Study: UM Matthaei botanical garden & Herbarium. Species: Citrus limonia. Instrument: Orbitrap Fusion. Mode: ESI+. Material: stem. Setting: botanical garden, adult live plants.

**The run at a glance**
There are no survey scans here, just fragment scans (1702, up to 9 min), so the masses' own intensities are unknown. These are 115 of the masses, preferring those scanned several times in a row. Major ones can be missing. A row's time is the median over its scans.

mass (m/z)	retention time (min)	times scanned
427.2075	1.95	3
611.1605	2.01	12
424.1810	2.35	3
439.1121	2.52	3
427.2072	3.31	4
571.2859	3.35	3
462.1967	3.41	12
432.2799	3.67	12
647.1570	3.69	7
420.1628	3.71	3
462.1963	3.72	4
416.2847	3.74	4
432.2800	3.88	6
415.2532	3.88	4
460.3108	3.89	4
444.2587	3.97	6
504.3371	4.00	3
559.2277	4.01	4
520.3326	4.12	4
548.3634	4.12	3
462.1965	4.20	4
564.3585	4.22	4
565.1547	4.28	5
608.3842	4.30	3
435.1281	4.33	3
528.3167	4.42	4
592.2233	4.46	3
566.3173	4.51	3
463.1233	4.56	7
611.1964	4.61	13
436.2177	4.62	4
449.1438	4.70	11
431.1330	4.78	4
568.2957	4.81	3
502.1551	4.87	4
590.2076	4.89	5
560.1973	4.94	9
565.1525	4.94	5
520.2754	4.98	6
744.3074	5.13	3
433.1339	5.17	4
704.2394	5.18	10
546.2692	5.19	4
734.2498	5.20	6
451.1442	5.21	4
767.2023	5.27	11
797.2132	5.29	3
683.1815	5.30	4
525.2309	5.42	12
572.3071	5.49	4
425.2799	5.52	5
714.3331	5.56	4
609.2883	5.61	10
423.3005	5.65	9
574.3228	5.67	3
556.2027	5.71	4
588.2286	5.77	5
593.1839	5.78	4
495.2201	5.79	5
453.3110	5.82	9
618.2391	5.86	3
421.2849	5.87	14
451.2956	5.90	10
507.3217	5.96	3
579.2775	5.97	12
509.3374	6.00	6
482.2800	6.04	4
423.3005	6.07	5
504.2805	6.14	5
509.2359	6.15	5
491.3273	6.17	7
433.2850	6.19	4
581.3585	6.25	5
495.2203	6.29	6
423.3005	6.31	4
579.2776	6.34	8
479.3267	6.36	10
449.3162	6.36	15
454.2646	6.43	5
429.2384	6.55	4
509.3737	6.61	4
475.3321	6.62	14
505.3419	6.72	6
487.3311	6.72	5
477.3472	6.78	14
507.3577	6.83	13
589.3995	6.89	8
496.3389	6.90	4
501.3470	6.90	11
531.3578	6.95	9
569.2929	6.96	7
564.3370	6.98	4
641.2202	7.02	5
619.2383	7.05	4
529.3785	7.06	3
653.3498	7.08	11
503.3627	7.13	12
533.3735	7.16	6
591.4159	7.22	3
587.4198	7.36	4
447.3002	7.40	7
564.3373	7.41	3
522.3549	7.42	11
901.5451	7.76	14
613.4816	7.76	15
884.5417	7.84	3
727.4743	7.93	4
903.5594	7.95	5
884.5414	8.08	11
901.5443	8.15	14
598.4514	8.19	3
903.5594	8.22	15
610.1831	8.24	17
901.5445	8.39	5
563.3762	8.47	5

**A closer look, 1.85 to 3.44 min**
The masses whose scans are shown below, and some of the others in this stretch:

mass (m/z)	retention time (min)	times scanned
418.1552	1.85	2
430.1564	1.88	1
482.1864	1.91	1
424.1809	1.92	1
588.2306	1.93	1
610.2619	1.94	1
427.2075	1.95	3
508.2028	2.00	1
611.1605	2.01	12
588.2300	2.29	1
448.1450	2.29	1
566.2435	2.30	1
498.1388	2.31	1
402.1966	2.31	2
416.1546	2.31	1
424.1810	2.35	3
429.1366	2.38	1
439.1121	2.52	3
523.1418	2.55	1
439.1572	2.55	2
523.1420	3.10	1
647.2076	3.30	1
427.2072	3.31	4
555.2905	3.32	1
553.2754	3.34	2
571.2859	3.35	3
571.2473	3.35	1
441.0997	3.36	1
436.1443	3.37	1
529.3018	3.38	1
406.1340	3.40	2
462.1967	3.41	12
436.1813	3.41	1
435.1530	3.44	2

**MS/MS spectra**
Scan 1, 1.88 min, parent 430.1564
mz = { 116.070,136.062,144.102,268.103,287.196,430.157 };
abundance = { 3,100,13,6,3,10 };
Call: [M+H]+ of C16H23N5O9; a weak lead is Nc1ncnc2c1ncn2C1OC(CO)C(OC2OC(CO)C(O)C(O)C2O)C1O or something close to it. Class: Purine nucleosides.
Peak formulas, by exact mass:
- 136.062 C5H6N5+
- 144.102 C7H14NO2+
- 268.103 C9H18NO8+
- 430.157 precursor
Chance of each structure for C16H23N5O9 [M+H]+:
- Nc1ncnc2c1ncn2C1OC(CO)C(OC2OC(CO)C(O)C(O)C2O)C1O 0.24
- Nc1ncnc2c1ncn2C1OC(COC2OC(CO)C(O)C(O)C2O)C(O)C1O (in silico) 0.07
- other 0.69

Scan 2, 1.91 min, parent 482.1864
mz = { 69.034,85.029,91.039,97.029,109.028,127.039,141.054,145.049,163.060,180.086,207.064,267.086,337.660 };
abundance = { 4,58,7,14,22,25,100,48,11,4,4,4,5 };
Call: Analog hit: Orcinol gentiobioside | Cc1cc(O)cc(OC2OC(COC3OC(CO)C(O)C(O)C3O)C(O)C(O)C2O)c1 | [M+NH4]+ | delta +15.9949 | +O. Likely C19H28O13, observed as [M+NH4]+. Suggests an extra oxygen (hydroxylated or oxidized form). The link is tentative.
Peak formulas, by exact mass:
- 69.034 C4H5O+
- 85.029 C4H5O2+
- 97.029 C5H5O2+
- 109.028 C6H5O2+
- 127.039 C6H7O3+
- 141.054 C7H9O3+
- 145.049 C6H9O4+
- 163.060 C6H11O5+

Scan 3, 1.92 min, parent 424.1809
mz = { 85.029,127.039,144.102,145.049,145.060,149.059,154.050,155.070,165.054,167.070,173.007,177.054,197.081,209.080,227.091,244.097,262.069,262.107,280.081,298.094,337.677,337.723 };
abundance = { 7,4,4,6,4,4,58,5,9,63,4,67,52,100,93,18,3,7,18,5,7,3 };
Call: Ion formula C17H30NO11+; adduct and structure open.
Peak formulas, by exact mass:
- 85.029 C4H5O2+
- 145.049 C6H9O4+
- 154.050 C7H8NO3+
- 155.070 C8H11O3+
- 165.054 C9H9O3+
- 167.070 C9H11O3+
- 177.054 C10H9O3+
- 197.081 C10H13O4+
- 209.080 C11H13O4+
- 227.091 C11H15O5+
- 244.097 C14H14NO3+
- 262.107 C14H16NO4+

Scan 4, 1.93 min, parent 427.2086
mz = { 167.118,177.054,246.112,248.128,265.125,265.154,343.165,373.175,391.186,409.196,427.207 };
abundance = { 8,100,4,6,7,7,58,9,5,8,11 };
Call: C20H31N2O8+; most likely C20H30N2O8 as [M+H]+. No structure assigned.
Peak formulas, by exact mass:
- 167.118 C9H15N2O+
- 177.054 C10H9O3+
- 246.112 C14H16NO3+
- 248.128 C14H18NO3+
- 265.154 C14H21N2O3+
- 343.165 C19H23N2O4+
- 391.186 C20H27N2O6+
- 427.207 precursor
Chance of each structure for C20H30N2O8 [M+H]+:
- COc1cc(C=CC(=O)NCCCCNCC(=O)C(O)C(O)C(O)CO)ccc1O (in silico) 0.22
- other 0.78

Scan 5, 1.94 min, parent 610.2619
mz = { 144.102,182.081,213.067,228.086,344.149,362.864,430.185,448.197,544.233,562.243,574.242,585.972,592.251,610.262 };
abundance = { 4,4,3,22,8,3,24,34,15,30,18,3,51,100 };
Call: Best ion formula, uncertain: C31H41NNaO10+.
Peak formulas, by exact mass:
- 144.102 C7H14NO2+
- 182.081 C9H12NO3+
- 228.086 C10H14NO5+
- 344.149 C19H22NO5+
- 430.185 C21H29NNaO7+
- 448.197 C23H30NO8+
- 562.243 C30H37NNaO8+
- 592.251 C31H39NNaO9+
- 610.262 precursor
Chance of each structure for C31H41NO10 [M+Na]+:
- COc1cc(CCC(OCO)C2C(Cc3ccc[nH]3)CC(O)C(Cc3cc(OC)c(O)c(OCO)c3)C2O)ccc1O 0.16
- other 0.84

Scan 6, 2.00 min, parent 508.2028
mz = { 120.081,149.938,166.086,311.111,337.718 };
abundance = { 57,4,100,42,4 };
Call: Best ion formula, uncertain: C21H34NO13+. This scan alone may not settle the call.
Peak formulas, by exact mass:
- 166.086 C9H12NO2+

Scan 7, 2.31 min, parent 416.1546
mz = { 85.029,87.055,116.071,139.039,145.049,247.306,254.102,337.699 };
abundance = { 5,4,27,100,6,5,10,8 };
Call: C18H26NO10+; most likely C18H25NO10 as [M+H]+. No structure assigned. Class: Carboxylic acids and derivatives.
Peak formulas, by exact mass:
- 85.029 C4H5O2+
- 116.071 C5H10NO2+
- 139.039 C7H7O3+
- 145.049 C6H9O4+
- 254.102 C12H16NO5+

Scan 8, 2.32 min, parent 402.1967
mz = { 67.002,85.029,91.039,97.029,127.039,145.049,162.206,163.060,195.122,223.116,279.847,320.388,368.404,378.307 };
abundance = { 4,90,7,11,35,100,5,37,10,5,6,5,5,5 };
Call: [M+NH4]+ of C15H28O11; a weak lead is CCCOC1OC(CO)C(OC2OC(CO)C(O)C(O)C2O)C(O)C1O or something close to it. Class: Organooxygen compounds.
Peak formulas, by exact mass:
- 85.029 C4H5O2+
- 91.039 C3H7O3+
- 97.029 C5H5O2+
- 127.039 C6H7O3+
- 145.049 C6H9O4+
- 163.060 C6H11O5+
Chance of each structure for C15H28O11 [M+NH4]+:
- CCCOC1OC(CO)C(OC2OC(CO)C(O)C(O)C2O)C(O)C1O 0.12
- CCCOC1OC(COC2OC(CO)C(O)C(O)C2O)C(O)C(O)C1O 0.11
- other 0.77

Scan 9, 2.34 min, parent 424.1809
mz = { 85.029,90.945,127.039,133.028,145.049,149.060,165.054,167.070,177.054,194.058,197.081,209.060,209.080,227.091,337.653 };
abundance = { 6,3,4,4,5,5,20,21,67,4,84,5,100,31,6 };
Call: C17H30NO11+; most likely C17H26O11 as [M+NH4]+. No structure assigned.
Peak formulas, by exact mass:
- 85.029 C4H5O2+
- 145.049 C6H9O4+
- 149.060 C9H9O2+
- 165.054 C9H9O3+
- 167.070 C9H11O3+
- 177.054 C10H9O3+
- 197.081 C10H13O4+
- 209.060 C14H9O2+
- 209.080 C11H13O4+
- 227.091 C11H15O5+
Chance of each structure for C17H26O11 [M+NH4]+:
- COc1cc(C(O)C(O)CO)cc(OC)c1OC1OC(CO)C(O)C(O)C1O 0.10
- other 0.90

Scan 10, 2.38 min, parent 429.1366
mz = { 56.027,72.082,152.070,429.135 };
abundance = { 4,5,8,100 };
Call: Appears at about the same time as scan 9, and together they fit one molecule, C17H26O11, as [M+NH4]+ there and [M+Na]+ here. That would make the ion C17H26NaO11+.

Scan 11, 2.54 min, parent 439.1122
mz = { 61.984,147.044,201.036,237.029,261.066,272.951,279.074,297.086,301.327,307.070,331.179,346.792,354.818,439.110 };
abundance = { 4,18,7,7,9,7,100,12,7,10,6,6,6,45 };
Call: Tentative formulas, best first: C14H23N4O10S+ 0.26.

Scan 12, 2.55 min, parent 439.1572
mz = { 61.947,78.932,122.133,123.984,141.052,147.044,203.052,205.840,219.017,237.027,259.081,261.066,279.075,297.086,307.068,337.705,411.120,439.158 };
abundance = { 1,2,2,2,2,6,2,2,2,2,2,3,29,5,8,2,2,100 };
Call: Unassigned.

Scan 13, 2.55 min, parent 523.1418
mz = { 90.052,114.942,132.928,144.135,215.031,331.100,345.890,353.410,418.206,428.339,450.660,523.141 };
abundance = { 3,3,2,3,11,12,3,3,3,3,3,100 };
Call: [M+Na]+ of C22H28O13; a weak lead is COc1cc2ccc(=O)oc2cc1OC1OC(COC2OC(C)C(O)C(O)C2O)C(O)C(O)C1O or something close to it.

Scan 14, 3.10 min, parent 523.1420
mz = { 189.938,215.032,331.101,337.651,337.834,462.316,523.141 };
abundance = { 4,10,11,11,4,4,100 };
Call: [M+Na]+ of C22H28O13; a weak lead is COc1cc2ccc(=O)oc2cc1OC1OC(COC2OC(C)C(O)C(O)C2O)C(O)C(O)C1O or something close to it.

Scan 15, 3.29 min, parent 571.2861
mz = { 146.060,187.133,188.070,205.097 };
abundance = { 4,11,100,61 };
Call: Tentative formulas, best first: C27H43N2O11+ 0.28.

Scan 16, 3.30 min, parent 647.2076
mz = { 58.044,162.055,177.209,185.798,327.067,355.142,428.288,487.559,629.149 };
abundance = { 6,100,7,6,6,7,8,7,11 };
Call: Tentative formulas, best first: C30H35N2O14+ 0.09.

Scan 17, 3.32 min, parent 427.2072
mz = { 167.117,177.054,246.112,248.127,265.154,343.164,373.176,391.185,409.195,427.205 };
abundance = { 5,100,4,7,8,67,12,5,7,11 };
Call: C20H31N2O8+; most likely C20H30N2O8 as [M+H]+. No structure assigned.
Peak formulas, by exact mass:
- 167.117 C9H15N2O+
- 177.054 C10H9O3+
- 265.154 C14H21N2O3+
- 343.164 C19H23N2O4+
- 373.176 C20H25N2O5+
- 427.205 precursor
Chance of each structure for C20H30N2O8 [M+H]+:
- COc1cc(C=CC(=O)NCCCCNCC(=O)C(O)C(O)C(O)CO)ccc1O (in silico) 0.22
- other 0.78

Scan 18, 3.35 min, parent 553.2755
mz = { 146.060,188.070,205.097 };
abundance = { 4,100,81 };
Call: Tentative formulas, best first: C27H41N2O10+ 0.34.

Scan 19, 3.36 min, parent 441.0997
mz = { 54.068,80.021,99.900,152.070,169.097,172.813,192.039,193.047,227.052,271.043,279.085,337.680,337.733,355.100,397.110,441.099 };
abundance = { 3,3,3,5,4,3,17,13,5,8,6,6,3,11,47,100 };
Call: C17H22NaO12+; most likely C17H22O12 as [M+Na]+. No structure assigned.

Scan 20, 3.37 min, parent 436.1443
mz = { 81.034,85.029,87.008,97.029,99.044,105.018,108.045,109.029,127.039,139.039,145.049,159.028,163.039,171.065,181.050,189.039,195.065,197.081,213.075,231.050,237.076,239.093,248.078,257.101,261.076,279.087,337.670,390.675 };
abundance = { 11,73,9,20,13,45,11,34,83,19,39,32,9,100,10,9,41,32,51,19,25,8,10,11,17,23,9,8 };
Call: Comes out with scan 19, and the two masses fit one molecule, C17H22O12, as [M+Na]+ there and [M+NH4]+ here. The ion is then C17H26NO12+.
Peak formulas, by exact mass:
- 81.034 C5H5O+
- 85.029 C4H5O2+
- 87.008 C3H3O3+
- 97.029 C5H5O2+
- 99.044 C5H7O2+
- 105.018 C3H5O4+
- 109.029 C6H5O2+
- 127.039 C6H7O3+
- 139.039 C7H7O3+
- 145.049 C6H9O4+
- 159.028 C6H7O5+
- 163.039 C9H7O3+
- 171.065 C8H11O4+
- 181.050 C9H9O4+
- 189.039 C7H9O6+
- 195.065 C10H11O4+
- 197.081 C10H13O4+
- 213.075 C10H13O5+
- 231.050 C9H11O7+
- 237.076 C12H13O5+
- 239.093 C12H15O5+
- 248.078 C9H14NO7+
- 261.076 C14H13O5+
- 279.087 C14H15O6+
Chance of each structure for C17H22O12 [M+NH4]+:
- COc1cc(OC2OC(COC(=O)CC(=O)O)C(O)C(O)C2O)cc(OC)c1O (in silico) 0.20
- other 0.80

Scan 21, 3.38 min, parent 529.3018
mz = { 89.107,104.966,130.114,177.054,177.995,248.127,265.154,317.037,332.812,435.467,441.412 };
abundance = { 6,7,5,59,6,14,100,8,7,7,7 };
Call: Ion formula C28H41N4O6+; adduct and structure open. Class: Cinnamic acids and derivatives.
Peak formulas, by exact mass:
- 89.107 C4H13N2+
- 177.054 C10H9O3+
- 265.154 C14H21N2O3+

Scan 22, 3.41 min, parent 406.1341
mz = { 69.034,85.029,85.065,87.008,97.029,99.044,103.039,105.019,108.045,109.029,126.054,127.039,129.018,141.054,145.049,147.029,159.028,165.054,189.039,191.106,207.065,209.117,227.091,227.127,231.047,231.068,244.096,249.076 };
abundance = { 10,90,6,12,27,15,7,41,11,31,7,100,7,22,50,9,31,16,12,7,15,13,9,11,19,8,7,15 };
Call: C16H24NO11+; most likely C16H20O11 as [M+NH4]+. No structure assigned. Class: Organooxygen compounds.
Peak formulas, by exact mass:
- 69.034 C4H5O+
- 85.029 C4H5O2+
- 85.065 C5H9O+
- 87.008 C3H3O3+
- 97.029 C5H5O2+
- 99.044 C5H7O2+
- 103.039 C4H7O3+
- 105.019 C3H5O4+
- 109.029 C6H5O2+
- 127.039 C6H7O3+
- 129.018 C5H5O4+
- 141.054 C7H9O3+
- 145.049 C6H9O4+
- 147.029 C5H7O5+
- 159.028 C6H7O5+
- 165.054 C9H9O3+
- 189.039 C7H9O6+
- 191.106 C12H15O2+
- 207.065 C11H11O4+
- 209.117 C12H17O3+
- 227.091 C11H15O5+
- 227.127 C12H19O4+
- 249.076 C13H13O5+
Chance of each structure for C16H20O11 [M+NH4]+:
- COc1cc(OC2OC(COC(=O)CC(=O)O)C(O)C(O)C2O)ccc1O (in silico) 0.13
- other 0.87

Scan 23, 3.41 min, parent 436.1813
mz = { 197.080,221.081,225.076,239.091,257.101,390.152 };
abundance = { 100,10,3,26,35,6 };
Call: C18H30NO11+; most likely C18H26O11 as [M+NH4]+. No structure assigned.
Peak formulas, by exact mass:
- 197.080 C10H13O4+
- 221.081 C12H13O4+
- 239.091 C12H15O5+
- 257.101 C12H17O6+

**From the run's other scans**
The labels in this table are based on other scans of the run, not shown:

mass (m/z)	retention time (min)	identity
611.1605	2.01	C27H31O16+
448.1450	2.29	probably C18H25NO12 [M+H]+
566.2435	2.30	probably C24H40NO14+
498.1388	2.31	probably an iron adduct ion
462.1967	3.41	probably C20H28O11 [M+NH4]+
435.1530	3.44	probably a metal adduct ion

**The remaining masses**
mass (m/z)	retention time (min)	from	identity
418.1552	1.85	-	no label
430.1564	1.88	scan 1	tentatively Nc1ncnc2c1ncn2C1OC(CO)C(OC2OC(CO)C(O)C(O)C2O)C1O or an isomer, C16H23N5O9 [M+H]+
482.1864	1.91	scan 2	probably C19H28O13 [M+NH4]+
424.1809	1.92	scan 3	C17H30NO11+
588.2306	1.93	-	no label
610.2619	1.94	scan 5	tentatively C31H41NNaO10+
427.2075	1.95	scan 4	probably C20H30N2O8 [M+H]+
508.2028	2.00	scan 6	tentatively C21H34NO13+
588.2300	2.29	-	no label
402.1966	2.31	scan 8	tentatively CCCOC1OC(CO)C(OC2OC(CO)C(O)C(O)C2O)C(O)C1O or an isomer, C15H28O11 [M+NH4]+
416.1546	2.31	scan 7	probably C18H25NO10 [M+H]+
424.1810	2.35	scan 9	probably C17H26O11 [M+NH4]+
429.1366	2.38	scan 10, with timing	probably [M+Na]+ of the molecule that gives 424.1810 (C17H26O11)
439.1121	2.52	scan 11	no label
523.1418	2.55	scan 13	tentatively COc1cc2ccc(=O)oc2cc1OC1OC(COC2OC(C)C(O)C(O)C2O)C(O)C(O)C1O or an isomer, C22H28O13 [M+Na]+
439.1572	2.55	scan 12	no label
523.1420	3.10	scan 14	tentatively COc1cc2ccc(=O)oc2cc1OC1OC(COC2OC(C)C(O)C(O)C2O)C(O)C(O)C1O or an isomer, C22H28O13 [M+Na]+
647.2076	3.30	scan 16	no label
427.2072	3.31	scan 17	probably C20H30N2O8 [M+H]+
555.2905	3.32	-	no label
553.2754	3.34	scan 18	no label
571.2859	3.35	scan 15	no label
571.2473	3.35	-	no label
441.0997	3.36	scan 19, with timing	probably [M+Na]+ of the molecule that gives 436.1443 (C17H22O12)
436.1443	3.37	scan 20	probably C17H22O12 [M+NH4]+
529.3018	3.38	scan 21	C28H41N4O6+
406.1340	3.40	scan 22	probably C16H20O11 [M+NH4]+
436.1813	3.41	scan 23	probably C18H26O11 [M+NH4]+

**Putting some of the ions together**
- At 2.35 min, 2 masses probably come from one molecule, C17H26O11: 424.1810 [M+NH4]+ and 429.1366 [M+Na]+.
- At 3.37 min, 2 masses probably come from one molecule, C17H22O12: 436.1443 [M+NH4]+ and 441.0997 [M+Na]+.